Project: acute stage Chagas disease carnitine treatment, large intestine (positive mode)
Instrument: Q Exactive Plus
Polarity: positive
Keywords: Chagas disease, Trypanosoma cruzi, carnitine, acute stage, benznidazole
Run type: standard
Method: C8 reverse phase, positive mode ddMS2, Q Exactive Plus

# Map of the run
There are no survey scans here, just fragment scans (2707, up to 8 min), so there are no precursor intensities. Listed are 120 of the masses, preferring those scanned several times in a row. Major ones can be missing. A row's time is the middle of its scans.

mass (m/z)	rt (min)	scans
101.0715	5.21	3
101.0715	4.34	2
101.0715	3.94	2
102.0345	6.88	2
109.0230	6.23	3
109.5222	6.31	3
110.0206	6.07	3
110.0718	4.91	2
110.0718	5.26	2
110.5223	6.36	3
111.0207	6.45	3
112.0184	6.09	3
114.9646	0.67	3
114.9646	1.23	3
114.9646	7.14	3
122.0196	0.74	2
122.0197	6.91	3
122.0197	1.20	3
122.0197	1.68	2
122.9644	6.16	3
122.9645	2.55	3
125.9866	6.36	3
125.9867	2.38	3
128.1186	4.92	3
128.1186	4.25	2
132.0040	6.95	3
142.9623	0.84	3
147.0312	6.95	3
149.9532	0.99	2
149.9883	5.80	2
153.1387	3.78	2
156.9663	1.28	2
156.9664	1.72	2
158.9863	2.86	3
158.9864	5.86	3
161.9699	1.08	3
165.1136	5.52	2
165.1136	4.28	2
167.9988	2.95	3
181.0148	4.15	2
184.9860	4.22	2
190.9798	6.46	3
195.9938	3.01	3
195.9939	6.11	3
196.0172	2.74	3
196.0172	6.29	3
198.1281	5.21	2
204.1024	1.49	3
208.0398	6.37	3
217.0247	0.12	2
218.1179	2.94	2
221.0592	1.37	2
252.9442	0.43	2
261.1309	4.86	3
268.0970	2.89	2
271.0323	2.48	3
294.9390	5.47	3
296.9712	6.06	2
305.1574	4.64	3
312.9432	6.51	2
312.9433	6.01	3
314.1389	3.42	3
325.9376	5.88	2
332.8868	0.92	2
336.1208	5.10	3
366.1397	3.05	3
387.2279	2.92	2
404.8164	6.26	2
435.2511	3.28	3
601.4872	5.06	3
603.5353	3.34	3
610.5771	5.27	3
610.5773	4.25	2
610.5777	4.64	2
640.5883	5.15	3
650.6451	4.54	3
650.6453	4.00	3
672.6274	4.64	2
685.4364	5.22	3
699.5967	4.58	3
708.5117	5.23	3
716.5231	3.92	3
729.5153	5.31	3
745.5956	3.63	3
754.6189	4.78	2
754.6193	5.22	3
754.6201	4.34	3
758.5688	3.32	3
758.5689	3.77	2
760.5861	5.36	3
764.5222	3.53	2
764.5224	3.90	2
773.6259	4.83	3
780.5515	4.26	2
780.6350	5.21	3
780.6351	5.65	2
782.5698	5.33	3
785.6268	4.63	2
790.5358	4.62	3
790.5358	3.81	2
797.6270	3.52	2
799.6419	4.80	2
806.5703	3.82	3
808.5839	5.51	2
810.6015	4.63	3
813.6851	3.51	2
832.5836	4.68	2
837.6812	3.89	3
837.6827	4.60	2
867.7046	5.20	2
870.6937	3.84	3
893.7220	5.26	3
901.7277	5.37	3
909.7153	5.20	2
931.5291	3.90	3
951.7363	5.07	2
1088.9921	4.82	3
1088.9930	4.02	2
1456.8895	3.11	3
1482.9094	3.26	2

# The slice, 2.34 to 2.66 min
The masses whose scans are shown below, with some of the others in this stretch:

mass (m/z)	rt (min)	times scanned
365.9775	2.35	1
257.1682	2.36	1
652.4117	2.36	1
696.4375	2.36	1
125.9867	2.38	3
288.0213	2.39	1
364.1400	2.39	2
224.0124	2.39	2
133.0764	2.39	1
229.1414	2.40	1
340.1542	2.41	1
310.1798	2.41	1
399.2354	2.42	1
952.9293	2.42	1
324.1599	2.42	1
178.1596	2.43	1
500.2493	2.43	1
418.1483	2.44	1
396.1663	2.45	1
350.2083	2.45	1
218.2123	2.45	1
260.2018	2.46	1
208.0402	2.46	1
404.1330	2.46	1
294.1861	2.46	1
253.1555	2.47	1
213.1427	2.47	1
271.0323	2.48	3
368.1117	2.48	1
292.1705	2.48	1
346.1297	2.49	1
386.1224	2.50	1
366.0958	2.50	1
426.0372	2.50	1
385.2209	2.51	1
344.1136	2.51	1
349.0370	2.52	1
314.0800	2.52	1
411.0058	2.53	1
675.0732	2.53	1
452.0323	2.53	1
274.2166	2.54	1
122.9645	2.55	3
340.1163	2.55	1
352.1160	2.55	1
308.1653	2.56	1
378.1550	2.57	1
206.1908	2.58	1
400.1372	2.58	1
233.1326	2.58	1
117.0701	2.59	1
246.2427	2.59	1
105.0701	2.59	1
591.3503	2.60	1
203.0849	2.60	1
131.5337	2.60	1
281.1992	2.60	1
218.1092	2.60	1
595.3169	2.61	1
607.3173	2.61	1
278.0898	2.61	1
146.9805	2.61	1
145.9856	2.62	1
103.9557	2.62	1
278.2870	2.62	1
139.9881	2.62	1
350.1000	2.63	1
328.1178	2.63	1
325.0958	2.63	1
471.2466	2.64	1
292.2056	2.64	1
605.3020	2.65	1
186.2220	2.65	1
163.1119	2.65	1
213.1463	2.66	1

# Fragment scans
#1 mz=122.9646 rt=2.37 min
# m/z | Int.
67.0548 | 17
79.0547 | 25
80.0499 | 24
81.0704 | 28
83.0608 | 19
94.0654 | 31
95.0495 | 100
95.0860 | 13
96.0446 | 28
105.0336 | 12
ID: No formula scored well. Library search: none.

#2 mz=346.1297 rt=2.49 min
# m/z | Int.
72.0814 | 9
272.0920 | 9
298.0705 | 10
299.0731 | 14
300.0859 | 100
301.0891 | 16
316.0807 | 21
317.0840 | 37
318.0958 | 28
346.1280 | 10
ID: Low-mass fragments fit 72.0814 C4H10N+. No formula scored well. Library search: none.

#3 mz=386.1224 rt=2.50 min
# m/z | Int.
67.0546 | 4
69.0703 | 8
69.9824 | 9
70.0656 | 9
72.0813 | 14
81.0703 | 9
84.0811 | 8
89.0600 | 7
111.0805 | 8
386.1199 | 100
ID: Low-mass fragments fit 111.0805 C7H11O+, 84.0811 C5H10N+, 81.0703 C6H9+, 72.0813 C4H10N+, 70.0656 C4H8N+. Commonly read as 84.0811 (lysine or pipecolate immonium), 70.0656 (proline immonium), though other structures fit. No formula scored well. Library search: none.

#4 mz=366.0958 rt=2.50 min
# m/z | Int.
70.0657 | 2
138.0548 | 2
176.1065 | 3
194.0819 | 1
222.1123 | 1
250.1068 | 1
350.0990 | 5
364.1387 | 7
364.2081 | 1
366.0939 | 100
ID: Tentative composition C18H17NNaO6+. Another ion of the same compound would help confirm this.

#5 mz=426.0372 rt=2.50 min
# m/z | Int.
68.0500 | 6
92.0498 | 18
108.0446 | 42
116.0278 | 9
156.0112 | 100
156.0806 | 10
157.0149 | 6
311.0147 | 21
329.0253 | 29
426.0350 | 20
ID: C15H16N5O4S3+; most likely C15H15N5O4S3 as [M+H]+. No structure assigned. Likely class: Benzene and substituted derivatives.
Candidates for C15H15N5O4S3 [M+H]+, with the chance of each: 0.22 Cc1nnc(NS(=O)(=O)c2ccc(NS(=O)(=O)c3ccc(N)cc3)cc2)s1 (in silico); 0.78 other

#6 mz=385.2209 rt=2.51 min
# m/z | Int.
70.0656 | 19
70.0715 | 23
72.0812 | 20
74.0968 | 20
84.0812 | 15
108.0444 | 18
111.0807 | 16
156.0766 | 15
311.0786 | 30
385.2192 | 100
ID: Low-mass fragments fit 111.0807 C7H11O+, 108.0444 C6H6NO+, 74.0968 C4H12N+, 72.0812 C4H10N+, 70.0656 C4H8N+. Commonly read as 70.0656 (proline immonium), though other structures fit. No formula scored well. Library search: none.

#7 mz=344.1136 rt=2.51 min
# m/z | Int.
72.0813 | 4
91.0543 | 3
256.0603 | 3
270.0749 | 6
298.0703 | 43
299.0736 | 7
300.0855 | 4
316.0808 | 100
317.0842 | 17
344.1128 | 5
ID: Tentative composition C18H18NO6+.

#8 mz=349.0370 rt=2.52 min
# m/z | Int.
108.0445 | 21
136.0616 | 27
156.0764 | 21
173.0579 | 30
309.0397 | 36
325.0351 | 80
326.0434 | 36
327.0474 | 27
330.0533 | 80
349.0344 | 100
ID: Low-mass fragments fit 136.0616 C5H6N5+, 108.0445 C6H6NO+. Commonly read as 136.0616 (protonated adenine), though other structures fit. No formula scored well. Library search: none.

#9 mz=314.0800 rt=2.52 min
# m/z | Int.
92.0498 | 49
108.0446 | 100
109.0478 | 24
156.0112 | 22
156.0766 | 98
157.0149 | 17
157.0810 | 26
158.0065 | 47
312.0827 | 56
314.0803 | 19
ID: Low-mass fragments fit 156.0766 C6H10N3O2+, 108.0446 C6H6NO+, 92.0498 C6H6N+. No formula scored well. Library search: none.

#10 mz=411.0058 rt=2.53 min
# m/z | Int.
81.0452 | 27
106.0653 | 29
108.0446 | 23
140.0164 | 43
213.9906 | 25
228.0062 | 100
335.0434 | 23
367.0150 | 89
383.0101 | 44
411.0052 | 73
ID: Neutral losses: CO to 383.0101. Low-mass fragments fit 108.0446 C6H6NO+, 106.0653 C7H8N+, 81.0452 C4H5N2+. Formula candidates: C16H12ClN2O7S+, score 0.12. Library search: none.

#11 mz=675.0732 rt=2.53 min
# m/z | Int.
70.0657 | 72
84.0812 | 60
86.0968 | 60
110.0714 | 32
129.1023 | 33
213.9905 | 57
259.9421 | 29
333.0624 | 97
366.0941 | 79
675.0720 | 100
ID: Low-mass fragments fit 129.1023 C6H13N2O+, 110.0714 C5H8N3+, 86.0968 C5H12N+, 84.0812 C5H10N+, 70.0657 C4H8N+. Commonly read as 110.0714 (histidine immonium), 86.0968 (leucine or isoleucine immonium), 84.0812 (lysine or pipecolate immonium), though other structures fit. No formula scored well. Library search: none.

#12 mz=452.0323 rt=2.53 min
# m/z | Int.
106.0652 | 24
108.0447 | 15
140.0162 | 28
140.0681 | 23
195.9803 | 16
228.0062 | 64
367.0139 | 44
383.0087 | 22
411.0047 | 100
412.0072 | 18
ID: Low-mass fragments fit 108.0447 C6H6NO+, 106.0652 C7H8N+. No formula scored well. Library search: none.

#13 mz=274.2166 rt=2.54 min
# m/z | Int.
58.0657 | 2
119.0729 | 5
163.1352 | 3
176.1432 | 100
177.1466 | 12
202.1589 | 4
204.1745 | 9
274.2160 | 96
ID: C18H28NO+; most likely C18H27NO as [M+H]+. No structure assigned.

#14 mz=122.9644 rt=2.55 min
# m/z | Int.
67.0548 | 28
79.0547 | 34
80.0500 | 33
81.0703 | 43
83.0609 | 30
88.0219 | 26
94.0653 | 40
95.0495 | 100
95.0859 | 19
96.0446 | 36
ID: No formula scored well. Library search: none.

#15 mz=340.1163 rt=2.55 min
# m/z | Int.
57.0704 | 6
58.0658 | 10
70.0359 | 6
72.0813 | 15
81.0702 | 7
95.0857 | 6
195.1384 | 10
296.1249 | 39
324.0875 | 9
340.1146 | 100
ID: Tentative composition C17H19NNaO5+.

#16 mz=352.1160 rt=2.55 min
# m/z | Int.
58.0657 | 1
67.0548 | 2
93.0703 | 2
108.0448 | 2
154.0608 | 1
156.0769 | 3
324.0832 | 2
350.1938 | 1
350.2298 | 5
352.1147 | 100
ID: Low-mass fragments fit 156.0769 C6H10N3O2+, 108.0448 C6H6NO+, 93.0703 C7H9+, 67.0548 C5H7+, 58.0657 C3H8N+. No formula scored well. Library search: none.

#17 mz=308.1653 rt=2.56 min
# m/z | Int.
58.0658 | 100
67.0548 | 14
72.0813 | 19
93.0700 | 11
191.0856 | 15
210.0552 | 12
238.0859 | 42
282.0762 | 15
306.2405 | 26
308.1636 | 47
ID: Low-mass fragments fit 93.0700 C7H9+, 72.0813 C4H10N+, 67.0548 C5H7+. No formula scored well. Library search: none.

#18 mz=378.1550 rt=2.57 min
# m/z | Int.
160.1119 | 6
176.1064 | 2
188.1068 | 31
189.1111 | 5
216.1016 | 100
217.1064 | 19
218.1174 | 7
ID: Composition C19H24NO7+; not identified further.

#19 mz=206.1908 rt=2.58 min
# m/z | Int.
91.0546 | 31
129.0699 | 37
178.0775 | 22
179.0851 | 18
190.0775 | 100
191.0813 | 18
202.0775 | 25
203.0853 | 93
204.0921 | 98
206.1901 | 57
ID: Low-mass fragments fit 91.0546 C7H7+. Commonly read as 91.0546 (benzyl or tropylium), though other structures fit. No formula scored well. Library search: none.

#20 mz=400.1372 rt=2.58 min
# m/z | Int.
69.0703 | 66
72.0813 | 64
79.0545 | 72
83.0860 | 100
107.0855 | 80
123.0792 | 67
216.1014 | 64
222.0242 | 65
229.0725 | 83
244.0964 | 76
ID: Composition C19H23NNaO7+; not identified further. Another ion of the same compound would help confirm this.

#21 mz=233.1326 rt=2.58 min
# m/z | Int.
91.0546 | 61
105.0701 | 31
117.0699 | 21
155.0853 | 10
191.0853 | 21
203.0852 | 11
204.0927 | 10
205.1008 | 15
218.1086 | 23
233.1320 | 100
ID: Composition C18H17+; not identified further.

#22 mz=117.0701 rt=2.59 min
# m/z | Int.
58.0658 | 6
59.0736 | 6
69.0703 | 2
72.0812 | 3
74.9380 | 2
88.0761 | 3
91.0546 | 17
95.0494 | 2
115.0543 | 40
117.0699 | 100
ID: Composition C9H9+; not identified further.

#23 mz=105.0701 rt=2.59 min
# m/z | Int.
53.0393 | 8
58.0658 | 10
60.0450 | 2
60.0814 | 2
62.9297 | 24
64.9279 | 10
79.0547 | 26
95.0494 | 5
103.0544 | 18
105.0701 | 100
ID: Composition C8H9+; not identified further.

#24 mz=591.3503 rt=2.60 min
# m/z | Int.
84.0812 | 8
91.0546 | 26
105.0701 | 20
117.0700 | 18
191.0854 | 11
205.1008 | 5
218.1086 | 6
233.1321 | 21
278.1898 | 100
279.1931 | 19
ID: Low-mass fragments fit 117.0700 C9H9+, 105.0701 C8H9+, 91.0546 C7H7+, 84.0812 C5H10N+. Commonly read as 91.0546 (benzyl or tropylium), though other structures fit. No formula scored well. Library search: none.

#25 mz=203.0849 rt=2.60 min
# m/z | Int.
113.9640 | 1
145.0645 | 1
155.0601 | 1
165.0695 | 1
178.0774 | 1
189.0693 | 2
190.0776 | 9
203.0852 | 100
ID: Tentative composition C16H11+. Possibly formed in the source.

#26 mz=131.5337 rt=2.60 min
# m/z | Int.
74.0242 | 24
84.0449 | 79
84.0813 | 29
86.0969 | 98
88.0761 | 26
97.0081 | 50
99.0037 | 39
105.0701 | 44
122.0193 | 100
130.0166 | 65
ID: No formula scored well. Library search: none.

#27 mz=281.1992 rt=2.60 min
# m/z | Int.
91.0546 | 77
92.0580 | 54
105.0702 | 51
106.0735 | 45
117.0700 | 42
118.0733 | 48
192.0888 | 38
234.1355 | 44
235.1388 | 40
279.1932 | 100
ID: Low-mass fragments fit 117.0700 C9H9+, 105.0702 C8H9+, 91.0546 C7H7+. Commonly read as 91.0546 (benzyl or tropylium), though other structures fit. No formula scored well. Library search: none.

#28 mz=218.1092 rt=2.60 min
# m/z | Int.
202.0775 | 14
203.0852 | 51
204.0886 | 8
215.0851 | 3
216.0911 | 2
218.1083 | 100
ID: Formula candidates: C12H13FN3+, score 0.54. Top candidate: [M+H]+ of C12H12FN3. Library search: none.

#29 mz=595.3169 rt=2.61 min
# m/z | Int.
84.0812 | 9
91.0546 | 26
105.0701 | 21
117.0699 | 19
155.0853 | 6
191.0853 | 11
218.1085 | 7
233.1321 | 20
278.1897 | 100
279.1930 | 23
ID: Low-mass fragments fit 155.0853 C12H11+, 117.0699 C9H9+, 105.0701 C8H9+, 91.0546 C7H7+, 84.0812 C5H10N+. Commonly read as 91.0546 (benzyl or tropylium), though other structures fit. No formula scored well. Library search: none.

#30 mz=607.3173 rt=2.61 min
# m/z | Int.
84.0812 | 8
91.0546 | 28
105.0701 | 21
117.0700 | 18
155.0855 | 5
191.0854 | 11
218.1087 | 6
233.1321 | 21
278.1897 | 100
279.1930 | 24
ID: Low-mass fragments fit 155.0855 C12H11+, 117.0700 C9H9+, 105.0701 C8H9+, 91.0546 C7H7+, 84.0812 C5H10N+. Commonly read as 91.0546 (benzyl or tropylium), though other structures fit. No formula scored well. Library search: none.

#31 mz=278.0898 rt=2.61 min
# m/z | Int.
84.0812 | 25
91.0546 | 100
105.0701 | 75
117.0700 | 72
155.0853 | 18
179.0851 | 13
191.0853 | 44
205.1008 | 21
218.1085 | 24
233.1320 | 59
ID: Low-mass fragments fit 155.0853 C12H11+, 117.0700 C9H9+, 105.0701 C8H9+, 91.0546 C7H7+, 84.0812 C5H10N+. Commonly read as 91.0546 (benzyl or tropylium), 84.0812 (lysine or pipecolate immonium), though other structures fit. No formula scored well. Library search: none.

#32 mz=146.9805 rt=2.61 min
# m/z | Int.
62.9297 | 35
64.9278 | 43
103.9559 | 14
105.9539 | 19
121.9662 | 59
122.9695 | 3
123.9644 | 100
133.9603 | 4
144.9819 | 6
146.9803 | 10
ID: Likely inorganic or metal-containing ion.

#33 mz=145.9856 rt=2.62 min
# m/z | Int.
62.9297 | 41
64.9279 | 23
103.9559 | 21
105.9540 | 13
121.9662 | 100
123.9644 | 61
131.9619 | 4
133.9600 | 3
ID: Likely inorganic or metal-containing ion.

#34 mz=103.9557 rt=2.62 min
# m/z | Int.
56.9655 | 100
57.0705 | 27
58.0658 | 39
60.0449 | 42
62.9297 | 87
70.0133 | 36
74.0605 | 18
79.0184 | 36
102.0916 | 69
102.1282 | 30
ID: No formula scored well. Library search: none.

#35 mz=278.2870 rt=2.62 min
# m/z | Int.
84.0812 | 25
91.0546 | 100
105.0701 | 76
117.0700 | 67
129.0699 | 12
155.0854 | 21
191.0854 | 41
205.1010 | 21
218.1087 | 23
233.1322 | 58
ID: No formula scored well. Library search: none.

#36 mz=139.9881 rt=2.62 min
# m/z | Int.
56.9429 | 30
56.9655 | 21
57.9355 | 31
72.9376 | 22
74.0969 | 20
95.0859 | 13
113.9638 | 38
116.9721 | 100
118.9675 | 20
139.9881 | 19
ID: Likely inorganic or metal-containing ion.

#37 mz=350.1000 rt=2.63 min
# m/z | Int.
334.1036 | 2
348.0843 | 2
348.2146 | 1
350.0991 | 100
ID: Tentative composition C18H17NNaO5+.

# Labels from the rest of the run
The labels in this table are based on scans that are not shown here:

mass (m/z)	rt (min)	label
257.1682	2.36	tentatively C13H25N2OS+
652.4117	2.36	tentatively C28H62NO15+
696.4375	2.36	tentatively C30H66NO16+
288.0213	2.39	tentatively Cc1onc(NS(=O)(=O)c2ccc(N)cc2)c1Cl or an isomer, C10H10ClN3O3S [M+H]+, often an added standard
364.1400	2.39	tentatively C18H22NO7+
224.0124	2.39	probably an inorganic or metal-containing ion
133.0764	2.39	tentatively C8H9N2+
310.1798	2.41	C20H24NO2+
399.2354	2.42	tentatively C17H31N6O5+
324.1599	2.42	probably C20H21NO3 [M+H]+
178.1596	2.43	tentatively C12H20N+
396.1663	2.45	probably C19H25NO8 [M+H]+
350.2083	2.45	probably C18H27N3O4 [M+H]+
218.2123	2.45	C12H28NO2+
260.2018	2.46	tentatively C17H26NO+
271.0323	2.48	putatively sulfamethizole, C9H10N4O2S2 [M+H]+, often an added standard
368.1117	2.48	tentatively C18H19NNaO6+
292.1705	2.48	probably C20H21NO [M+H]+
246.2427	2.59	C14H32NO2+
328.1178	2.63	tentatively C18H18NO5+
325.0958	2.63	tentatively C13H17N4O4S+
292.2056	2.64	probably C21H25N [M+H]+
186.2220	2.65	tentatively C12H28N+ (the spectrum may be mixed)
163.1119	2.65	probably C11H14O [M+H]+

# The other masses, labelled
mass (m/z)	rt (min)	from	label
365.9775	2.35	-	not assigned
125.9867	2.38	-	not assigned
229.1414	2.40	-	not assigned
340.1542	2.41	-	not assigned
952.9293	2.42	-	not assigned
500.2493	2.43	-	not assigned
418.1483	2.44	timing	probably [M+Na]+ of the molecule that gives 396.1663 (C19H25NO8)
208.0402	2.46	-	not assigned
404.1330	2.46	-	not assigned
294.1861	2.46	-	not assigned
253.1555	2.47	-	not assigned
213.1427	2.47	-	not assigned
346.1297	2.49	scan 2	not assigned
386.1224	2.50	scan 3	not assigned
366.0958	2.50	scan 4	tentatively C18H17NNaO6+
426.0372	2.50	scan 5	probably C15H15N5O4S3 [M+H]+
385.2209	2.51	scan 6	not assigned
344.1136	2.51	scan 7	tentatively C18H18NO6+
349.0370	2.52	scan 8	not assigned
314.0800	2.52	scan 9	not assigned
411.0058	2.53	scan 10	not assigned
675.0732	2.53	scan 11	not assigned
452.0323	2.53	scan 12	not assigned
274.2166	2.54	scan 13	probably C18H27NO [M+H]+
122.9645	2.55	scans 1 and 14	not assigned
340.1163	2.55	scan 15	tentatively C17H19NNaO5+
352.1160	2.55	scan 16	not assigned
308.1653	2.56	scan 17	not assigned
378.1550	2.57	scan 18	C19H24NO7+
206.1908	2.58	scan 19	not assigned
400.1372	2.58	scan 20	probably C19H23NNaO7+
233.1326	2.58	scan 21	C18H17+
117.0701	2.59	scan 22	probably C9H9+
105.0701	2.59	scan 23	probably C8H9+
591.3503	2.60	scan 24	not assigned
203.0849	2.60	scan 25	tentatively C16H11+
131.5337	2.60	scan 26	not assigned
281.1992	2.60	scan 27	not assigned
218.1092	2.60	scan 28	not assigned
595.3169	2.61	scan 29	not assigned
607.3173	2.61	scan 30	not assigned
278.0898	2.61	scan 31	not assigned
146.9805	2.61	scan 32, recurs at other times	probably an inorganic or metal-containing ion (perhaps background, or a peak's tail)
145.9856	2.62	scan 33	probably an inorganic or metal-containing ion
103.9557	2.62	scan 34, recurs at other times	not assigned (perhaps background, or a peak's tail)
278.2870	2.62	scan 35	not assigned
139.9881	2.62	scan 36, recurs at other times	probably an inorganic or metal-containing ion (perhaps background, or a peak's tail)
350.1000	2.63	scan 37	tentatively C18H17NNaO5+
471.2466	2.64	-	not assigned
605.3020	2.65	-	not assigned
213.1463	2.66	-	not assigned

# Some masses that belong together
- At 2.45 min, 2 masses probably come from one molecule, C19H25NO8: 396.1663 [M+H]+ and 418.1483 [M+Na]+.